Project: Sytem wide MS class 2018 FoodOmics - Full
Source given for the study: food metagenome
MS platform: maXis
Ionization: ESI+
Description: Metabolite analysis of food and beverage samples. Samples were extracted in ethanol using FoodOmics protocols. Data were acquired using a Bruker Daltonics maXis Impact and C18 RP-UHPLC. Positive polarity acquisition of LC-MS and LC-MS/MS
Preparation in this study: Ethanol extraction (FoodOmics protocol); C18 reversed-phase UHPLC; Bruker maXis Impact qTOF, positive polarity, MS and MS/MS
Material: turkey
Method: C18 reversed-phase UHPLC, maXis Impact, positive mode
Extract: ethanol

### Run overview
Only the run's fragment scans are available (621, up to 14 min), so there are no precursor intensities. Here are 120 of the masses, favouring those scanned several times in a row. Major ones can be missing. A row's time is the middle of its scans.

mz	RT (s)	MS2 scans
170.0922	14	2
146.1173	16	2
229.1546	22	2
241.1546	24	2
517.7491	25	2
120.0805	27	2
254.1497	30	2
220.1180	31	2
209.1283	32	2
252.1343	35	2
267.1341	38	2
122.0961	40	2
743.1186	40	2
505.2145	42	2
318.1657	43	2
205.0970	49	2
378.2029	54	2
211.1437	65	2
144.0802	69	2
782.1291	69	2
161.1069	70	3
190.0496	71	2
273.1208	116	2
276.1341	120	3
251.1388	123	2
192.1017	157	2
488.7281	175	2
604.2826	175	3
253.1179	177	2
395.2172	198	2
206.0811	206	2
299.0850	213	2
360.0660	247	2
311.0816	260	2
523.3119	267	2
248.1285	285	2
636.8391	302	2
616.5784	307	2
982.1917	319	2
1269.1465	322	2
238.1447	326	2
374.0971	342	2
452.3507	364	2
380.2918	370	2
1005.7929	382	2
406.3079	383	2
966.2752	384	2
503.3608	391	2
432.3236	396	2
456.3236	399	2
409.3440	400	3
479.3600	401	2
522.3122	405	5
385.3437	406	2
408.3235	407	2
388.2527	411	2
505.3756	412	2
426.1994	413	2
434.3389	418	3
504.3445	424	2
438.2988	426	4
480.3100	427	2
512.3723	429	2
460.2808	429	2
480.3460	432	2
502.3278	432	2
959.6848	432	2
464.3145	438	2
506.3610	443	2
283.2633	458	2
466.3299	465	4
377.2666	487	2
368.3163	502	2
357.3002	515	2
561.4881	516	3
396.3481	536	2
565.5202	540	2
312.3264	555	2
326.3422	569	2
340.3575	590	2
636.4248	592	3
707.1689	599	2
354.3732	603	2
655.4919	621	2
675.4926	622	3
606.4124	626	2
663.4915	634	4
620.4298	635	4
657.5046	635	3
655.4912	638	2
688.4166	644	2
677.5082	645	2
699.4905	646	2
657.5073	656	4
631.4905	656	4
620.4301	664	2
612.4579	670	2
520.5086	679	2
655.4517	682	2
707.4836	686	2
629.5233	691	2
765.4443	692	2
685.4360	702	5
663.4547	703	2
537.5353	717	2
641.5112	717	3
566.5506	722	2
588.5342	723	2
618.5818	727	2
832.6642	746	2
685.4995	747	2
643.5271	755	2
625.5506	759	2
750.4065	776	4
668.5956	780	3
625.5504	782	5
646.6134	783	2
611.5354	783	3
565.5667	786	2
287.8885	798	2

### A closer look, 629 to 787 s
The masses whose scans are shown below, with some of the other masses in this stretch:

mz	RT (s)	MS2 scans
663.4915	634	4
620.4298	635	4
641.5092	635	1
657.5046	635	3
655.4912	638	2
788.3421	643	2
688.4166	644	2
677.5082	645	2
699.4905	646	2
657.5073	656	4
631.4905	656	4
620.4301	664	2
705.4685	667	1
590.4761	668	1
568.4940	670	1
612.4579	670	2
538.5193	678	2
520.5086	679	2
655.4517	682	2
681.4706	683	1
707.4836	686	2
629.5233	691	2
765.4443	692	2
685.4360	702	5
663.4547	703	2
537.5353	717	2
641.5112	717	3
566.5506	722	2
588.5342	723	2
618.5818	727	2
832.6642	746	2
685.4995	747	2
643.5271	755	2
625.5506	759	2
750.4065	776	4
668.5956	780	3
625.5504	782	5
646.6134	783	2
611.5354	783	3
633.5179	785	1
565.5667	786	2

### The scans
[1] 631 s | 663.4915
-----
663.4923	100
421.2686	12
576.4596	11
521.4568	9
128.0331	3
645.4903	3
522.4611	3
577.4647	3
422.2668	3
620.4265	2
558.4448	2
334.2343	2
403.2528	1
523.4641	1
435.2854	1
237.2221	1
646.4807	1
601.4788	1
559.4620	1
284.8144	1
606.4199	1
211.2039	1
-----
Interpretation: Tentatively Topostin D (D640), CCCCCCCCCCCCCC(CC(=O)NCC(=O)NC(CO)C(=O)O)OC(=O)CCCCCCCCCCCC(C)C or a related isomer (C36H68N2O7, [M+Na]+). Class: Carboxylic acids and derivatives.
Peaks:
- 237.2221 C16H29O+
- 334.2343 C18H33NNaO3+
- 421.2686 C21H38N2NaO5+
- 521.4568 C33H61O4+
- 663.4923 C36H68N2NaO7+ precursor

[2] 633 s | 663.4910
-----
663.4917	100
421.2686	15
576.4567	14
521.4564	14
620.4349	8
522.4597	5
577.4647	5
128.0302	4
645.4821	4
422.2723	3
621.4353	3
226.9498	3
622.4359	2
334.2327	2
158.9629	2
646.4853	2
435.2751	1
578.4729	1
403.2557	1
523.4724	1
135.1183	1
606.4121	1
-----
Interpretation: Tentatively Topostin D (D640), CCCCCCCCCCCCCC(CC(=O)NCC(=O)NC(CO)C(=O)O)OC(=O)CCCCCCCCCCCC(C)C or a related isomer (C36H68N2O7, [M+Na]+).
Peaks:
- 403.2557 C21H36N2NaO4+
- 421.2686 C21H38N2NaO5+
- 523.4724 C33H63O4+
- 576.4567 C33H63NNaO5+
- 578.4729 C33H65NNaO5+
- 620.4349 C33H61N2NaO7+•
- 645.4821 C36H66N2NaO6+
- 663.4917 C36H68N2NaO7+ precursor

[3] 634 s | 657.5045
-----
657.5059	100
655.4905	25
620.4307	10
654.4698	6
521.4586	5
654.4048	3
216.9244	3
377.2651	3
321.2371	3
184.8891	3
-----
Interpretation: Tentative composition C39H70NaO6+. This scan alone may not settle the call.

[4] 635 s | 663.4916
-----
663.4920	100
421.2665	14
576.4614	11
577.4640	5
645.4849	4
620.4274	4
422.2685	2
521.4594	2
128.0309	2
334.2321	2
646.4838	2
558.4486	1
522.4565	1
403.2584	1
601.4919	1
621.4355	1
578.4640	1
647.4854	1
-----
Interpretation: Tentatively Topostin D (D640), CCCCCCCCCCCCCC(CC(=O)NCC(=O)NC(CO)C(=O)O)OC(=O)CCCCCCCCCCCC(C)C or a related isomer (C36H68N2O7, [M+Na]+).
Peaks:
- 128.0309 C3H7NNaO3+
- 403.2584 C21H36N2NaO4+
- 421.2665 C21H38N2NaO5+
- 601.4919 C35H66N2NaO4+
- 663.4920 C36H68N2NaO7+ precursor

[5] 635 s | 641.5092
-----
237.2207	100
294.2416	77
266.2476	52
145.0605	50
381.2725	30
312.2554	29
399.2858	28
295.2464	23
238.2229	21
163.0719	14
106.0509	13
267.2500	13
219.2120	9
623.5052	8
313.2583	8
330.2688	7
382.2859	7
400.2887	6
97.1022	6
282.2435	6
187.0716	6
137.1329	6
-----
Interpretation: Comes out with scan 1, and the two masses fit one molecule, C36H68N2O7, as [M+Na]+ there and [M+H]+ here. That would make the ion C36H69N2O7+.
Peaks:
- 137.1329 C10H17+
- 145.0605 C5H9N2O3+
- 163.0719 C5H11N2O4+
- 187.0716 C7H11N2O4+
- 237.2207 C16H29O+
- 266.2476 C17H32NO+
- 282.2435 C17H32NO2+
- 294.2416 C18H32NO2+
- 312.2554 C21H32N2+•
- 381.2725 C21H37N2O4+
- 399.2858 C21H39N2O5+
Chance of each structure for C36H68N2O7 [M+H]+:
- Topostin D (D640), CCCCCCCCCCCCCC(CC(=O)NCC(=O)NC(CO)C(=O)O)OC(=O)CCCCCCCCCCCC(C)C 0.21
- CC(C)CCCCCCCCCCCC(=O)OC(CCCCCCCCCCC(C)C)CC(=O)NCC(=O)NC(CO)C(=O)O 0.20
- NAGlySer 15:0/16:0, CCCCCCCCCCCCCCC(=O)OC(CCCCCCCC)CCCCCCC(=O)NCC(=O)NC(CO)C(=O)O 0.13
- something else 0.46

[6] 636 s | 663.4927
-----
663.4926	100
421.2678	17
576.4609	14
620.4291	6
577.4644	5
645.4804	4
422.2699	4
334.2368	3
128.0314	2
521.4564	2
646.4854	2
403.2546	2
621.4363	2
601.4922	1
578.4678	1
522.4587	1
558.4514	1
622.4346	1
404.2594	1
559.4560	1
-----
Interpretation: Tentatively Topostin D (D640), CCCCCCCCCCCCCC(CC(=O)NCC(=O)NC(CO)C(=O)O)OC(=O)CCCCCCCCCCCC(C)C or a related isomer (C36H68N2O7, [M+Na]+). Class: Carboxylic acids and derivatives.
Peaks:
- 128.0314 C3H7NNaO3+
- 403.2546 C21H36N2NaO4+
- 421.2678 C21H38N2NaO5+
- 559.4560 C32H63O7+
- 601.4922 C35H66N2NaO4+
- 645.4804 C36H66N2NaO6+
- 663.4926 C36H68N2NaO7+ precursor

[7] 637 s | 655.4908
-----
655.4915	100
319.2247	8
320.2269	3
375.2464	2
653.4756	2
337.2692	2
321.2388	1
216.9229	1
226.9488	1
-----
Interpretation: Likely formula C39H68O6 ([M+Na]+, ion C39H68NaO6+).
Peaks:
- 321.2388 C18H34NaO3+
- 337.2692 C19H38NaO3+
- 655.4915 C39H68NaO6+ precursor

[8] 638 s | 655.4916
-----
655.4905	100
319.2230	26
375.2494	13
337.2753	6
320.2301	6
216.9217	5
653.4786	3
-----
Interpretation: Likely formula C39H68O6 ([M+Na]+, ion C39H68NaO6+).
Peaks:
- 319.2230 C18H32NaO3+
- 337.2753 C21H37O3+
- 375.2494 C21H36NaO4+
- 655.4905 C39H68NaO6+ precursor

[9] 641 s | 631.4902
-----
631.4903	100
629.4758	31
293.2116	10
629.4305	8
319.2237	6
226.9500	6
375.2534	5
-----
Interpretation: Composition C37H68NaO6+; not identified further. This scan alone may not settle the call.

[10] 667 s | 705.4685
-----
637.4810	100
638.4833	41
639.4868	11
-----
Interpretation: Ranked ion formulas (unconfirmed): C41H70O5PS+ 0.18. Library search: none.

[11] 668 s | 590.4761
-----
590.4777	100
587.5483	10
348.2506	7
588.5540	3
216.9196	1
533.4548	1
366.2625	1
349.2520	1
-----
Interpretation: Tentative composition C34H65NNaO5+.

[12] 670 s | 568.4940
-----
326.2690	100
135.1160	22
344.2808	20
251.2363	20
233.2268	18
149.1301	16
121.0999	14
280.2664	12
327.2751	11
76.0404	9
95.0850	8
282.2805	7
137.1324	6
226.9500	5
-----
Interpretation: Tentatively CC(C)CCCCCCCCCCCC(=O)OC(CCCCCCCCCCCC(C)C)CC(=O)NCC(=O)O or a related isomer (C34H65NO5, [M+H]+).
Peaks:
- 95.0850 C7H11+
- 135.1160 C10H15+
- 137.1324 C10H17+
- 233.2268 C17H29+
- 251.2363 C17H31O+
- 282.2805 C18H36NO+
- 326.2690 C19H36NO3+
- 344.2808 C19H38NO4+
Chance of each structure for C34H65NO5 [M+H]+:
- CC(C)CCCCCCCCCCCC(=O)OC(CCCCCCCCCCCC(C)C)CC(=O)NCC(=O)O 0.41
- something else 0.59

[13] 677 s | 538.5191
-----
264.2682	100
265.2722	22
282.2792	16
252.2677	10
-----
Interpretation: Lipid: Cer 18:1;O2/16:0 (C34H67NO3, [M+H]+).
Peaks:
- 252.2677 C17H34N+
- 264.2682 C18H34N+
- 282.2792 C18H36NO+

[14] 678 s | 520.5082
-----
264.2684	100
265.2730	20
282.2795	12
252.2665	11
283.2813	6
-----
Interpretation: Comes out with scan 13, and the two masses fit one molecule, C34H67NO3, as [M+H]+ there and [M+H-H2O]+ here. [M+H-H2O]+ of Cer 18:1;O2/16:0, C34H67NO3 (rule-based lipid annotation). Double-bond positions are not determined.
Peaks:
- 264.2684 C18H34N+
- 282.2795 C18H36NO+

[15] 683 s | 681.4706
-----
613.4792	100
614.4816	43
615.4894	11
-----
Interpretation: Ranked ion formulas (unconfirmed): C46H65O2S+ 0.27. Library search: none.

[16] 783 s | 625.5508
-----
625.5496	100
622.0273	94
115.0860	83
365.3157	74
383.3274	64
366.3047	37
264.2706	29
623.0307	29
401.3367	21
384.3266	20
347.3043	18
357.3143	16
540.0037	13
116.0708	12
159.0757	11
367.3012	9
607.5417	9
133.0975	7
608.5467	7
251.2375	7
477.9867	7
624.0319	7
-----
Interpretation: Composition C37H73N2O5+; not identified further. Class: Carboxylic acids and derivatives.
Peaks:
- 115.0860 C5H11N2O+
- 116.0708 C5H10NO2+
- 133.0975 C5H13N2O2+
- 159.0757 C6H11N2O3+
- 251.2375 C17H31O+
- 365.3157 C22H41N2O2+
- 383.3274 C22H43N2O3+
- 401.3367 C22H45N2O4+
- 607.5417 C37H71N2O4+
- 625.5496 C37H73N2O5+ precursor

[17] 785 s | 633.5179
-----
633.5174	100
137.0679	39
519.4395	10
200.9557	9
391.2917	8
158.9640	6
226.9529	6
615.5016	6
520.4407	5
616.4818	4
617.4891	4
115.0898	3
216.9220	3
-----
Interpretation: Likely (3-(tetradecanoyloxy)hexadecanoyl)lysine, CCCCCCCCCCCCCC(=O)OC(CCCCCCCCCCCCC)CC(=O)NC(CCCCN)C(=O)O or a close isomer (C36H70N2O5, [M+Na]+). Another ion of the same compound would help confirm this.
Peaks:
- 137.0679 C5H10N2NaO+
- 391.2917 C21H40N2NaO3+
- 617.4891 C35H66N2NaO5+
- 633.5174 C36H70N2NaO5+ precursor

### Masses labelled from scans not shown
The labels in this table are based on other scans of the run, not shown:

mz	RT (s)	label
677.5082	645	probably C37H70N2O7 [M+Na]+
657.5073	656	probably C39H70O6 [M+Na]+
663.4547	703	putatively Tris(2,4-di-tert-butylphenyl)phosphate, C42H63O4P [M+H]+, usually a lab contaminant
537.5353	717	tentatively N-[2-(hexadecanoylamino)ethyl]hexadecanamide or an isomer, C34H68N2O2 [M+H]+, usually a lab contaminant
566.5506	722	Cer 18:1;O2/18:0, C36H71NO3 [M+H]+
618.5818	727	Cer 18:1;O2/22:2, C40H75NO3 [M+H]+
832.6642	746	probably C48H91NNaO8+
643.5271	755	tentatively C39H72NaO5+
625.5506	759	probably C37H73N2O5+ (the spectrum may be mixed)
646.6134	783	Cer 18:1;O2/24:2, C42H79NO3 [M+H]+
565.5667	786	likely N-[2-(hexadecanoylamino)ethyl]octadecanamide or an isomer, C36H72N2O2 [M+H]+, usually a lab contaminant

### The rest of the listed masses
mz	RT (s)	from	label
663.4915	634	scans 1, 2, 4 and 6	tentatively Topostin D (D640) or an isomer, C36H68N2O7 [M+Na]+
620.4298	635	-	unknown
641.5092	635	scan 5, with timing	probably [M+H]+ of the molecule that gives 663.4915 (tentatively Topostin D (D640) or an isomer)
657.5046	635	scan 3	tentatively C39H70NaO6+
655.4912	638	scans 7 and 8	probably C39H68O6 [M+Na]+
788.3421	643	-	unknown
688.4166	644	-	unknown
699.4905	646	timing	probably [M+2Na-H]+ of the molecule that gives 677.5082 (C37H70N2O7)
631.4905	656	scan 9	probably C37H68NaO6+
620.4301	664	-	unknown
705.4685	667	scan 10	unknown
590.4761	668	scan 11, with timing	probably [M+Na]+ of the molecule that gives 568.4940 (C34H65NO5)
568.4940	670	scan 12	tentatively CC(C)CCCCCCCCCCCC(=O)OC(CCCCCCCCCCCC(C)C)CC(=O)NCC(=O)O or an isomer, C34H65NO5 [M+H]+
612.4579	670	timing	probably [M+2Na-H]+ of the molecule that gives 568.4940 (C34H65NO5)
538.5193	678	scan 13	Cer 18:1;O2/16:0, C34H67NO3 [M+H]+
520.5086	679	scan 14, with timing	probably [M+H-H2O]+ of the molecule that gives 538.5193 (Cer 18:1;O2/16:0)
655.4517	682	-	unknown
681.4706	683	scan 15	unknown
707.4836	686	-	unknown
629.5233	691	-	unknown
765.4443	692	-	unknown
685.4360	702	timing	probably [M+Na]+ of the molecule that gives 663.4547 (putatively Tris(2,4-di-tert-butylphenyl)phosphate), usually a lab contaminant
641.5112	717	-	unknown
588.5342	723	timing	probably [M+Na]+ of the molecule that gives 566.5506 (Cer 18:1;O2/18:0)
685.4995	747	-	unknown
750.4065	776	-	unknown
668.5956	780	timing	probably [M+Na]+ of the molecule that gives 646.6134 (Cer 18:1;O2/24:2)
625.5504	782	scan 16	C37H73N2O5+
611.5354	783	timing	probably [M+H]+ of the molecule that gives 633.5179 (likely (3-(tetradecanoyloxy)hexadecanoyl)lysine or an isomer)
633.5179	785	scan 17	likely (3-(tetradecanoyloxy)hexadecanoyl)lysine or an isomer, C36H70N2O5 [M+Na]+

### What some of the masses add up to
- At 634 s, 2 masses probably come from one molecule, tentatively Topostin D (D640) or an isomer (C36H68N2O7): 663.4915 [M+Na]+ and 641.5092 [M+H]+.
- At 645 s, 2 masses probably come from one molecule, C37H70N2O7: 677.5082 [M+Na]+ and 699.4905 [M+2Na-H]+.
- At 670 s, 3 masses probably come from one molecule, tentatively CC(C)CCCCCCCCCCCC(=O)OC(CCCCCCCCCCCC(C)C)CC(=O)NCC(=O)O or an isomer (C34H65NO5): 568.4940 [M+H]+, 590.4761 [M+Na]+ and 612.4579 [M+2Na-H]+.
- At 678 s, 2 masses probably come from one molecule, Cer 18:1;O2/16:0 (C34H67NO3): 538.5193 [M+H]+ and 520.5086 [M+H-H2O]+.
- At 703 s, 2 masses probably come from one molecule, putatively Tris(2,4-di-tert-butylphenyl)phosphate (C42H63O4P), usually a lab contaminant: 663.4547 [M+H]+ and 685.4360 [M+Na]+.
- At 722 s, 2 masses probably come from one molecule, Cer 18:1;O2/18:0 (C36H71NO3): 566.5506 [M+H]+ and 588.5342 [M+Na]+.
- At 783 s, 2 masses probably come from one molecule, Cer 18:1;O2/24:2 (C42H79NO3): 646.6134 [M+H]+ and 668.5956 [M+Na]+.
- At 785 s, 2 masses probably come from one molecule, likely (3-(tetradecanoyloxy)hexadecanoyl)lysine or an isomer (C36H70N2O5): 633.5179 [M+Na]+ and 611.5354 [M+H]+.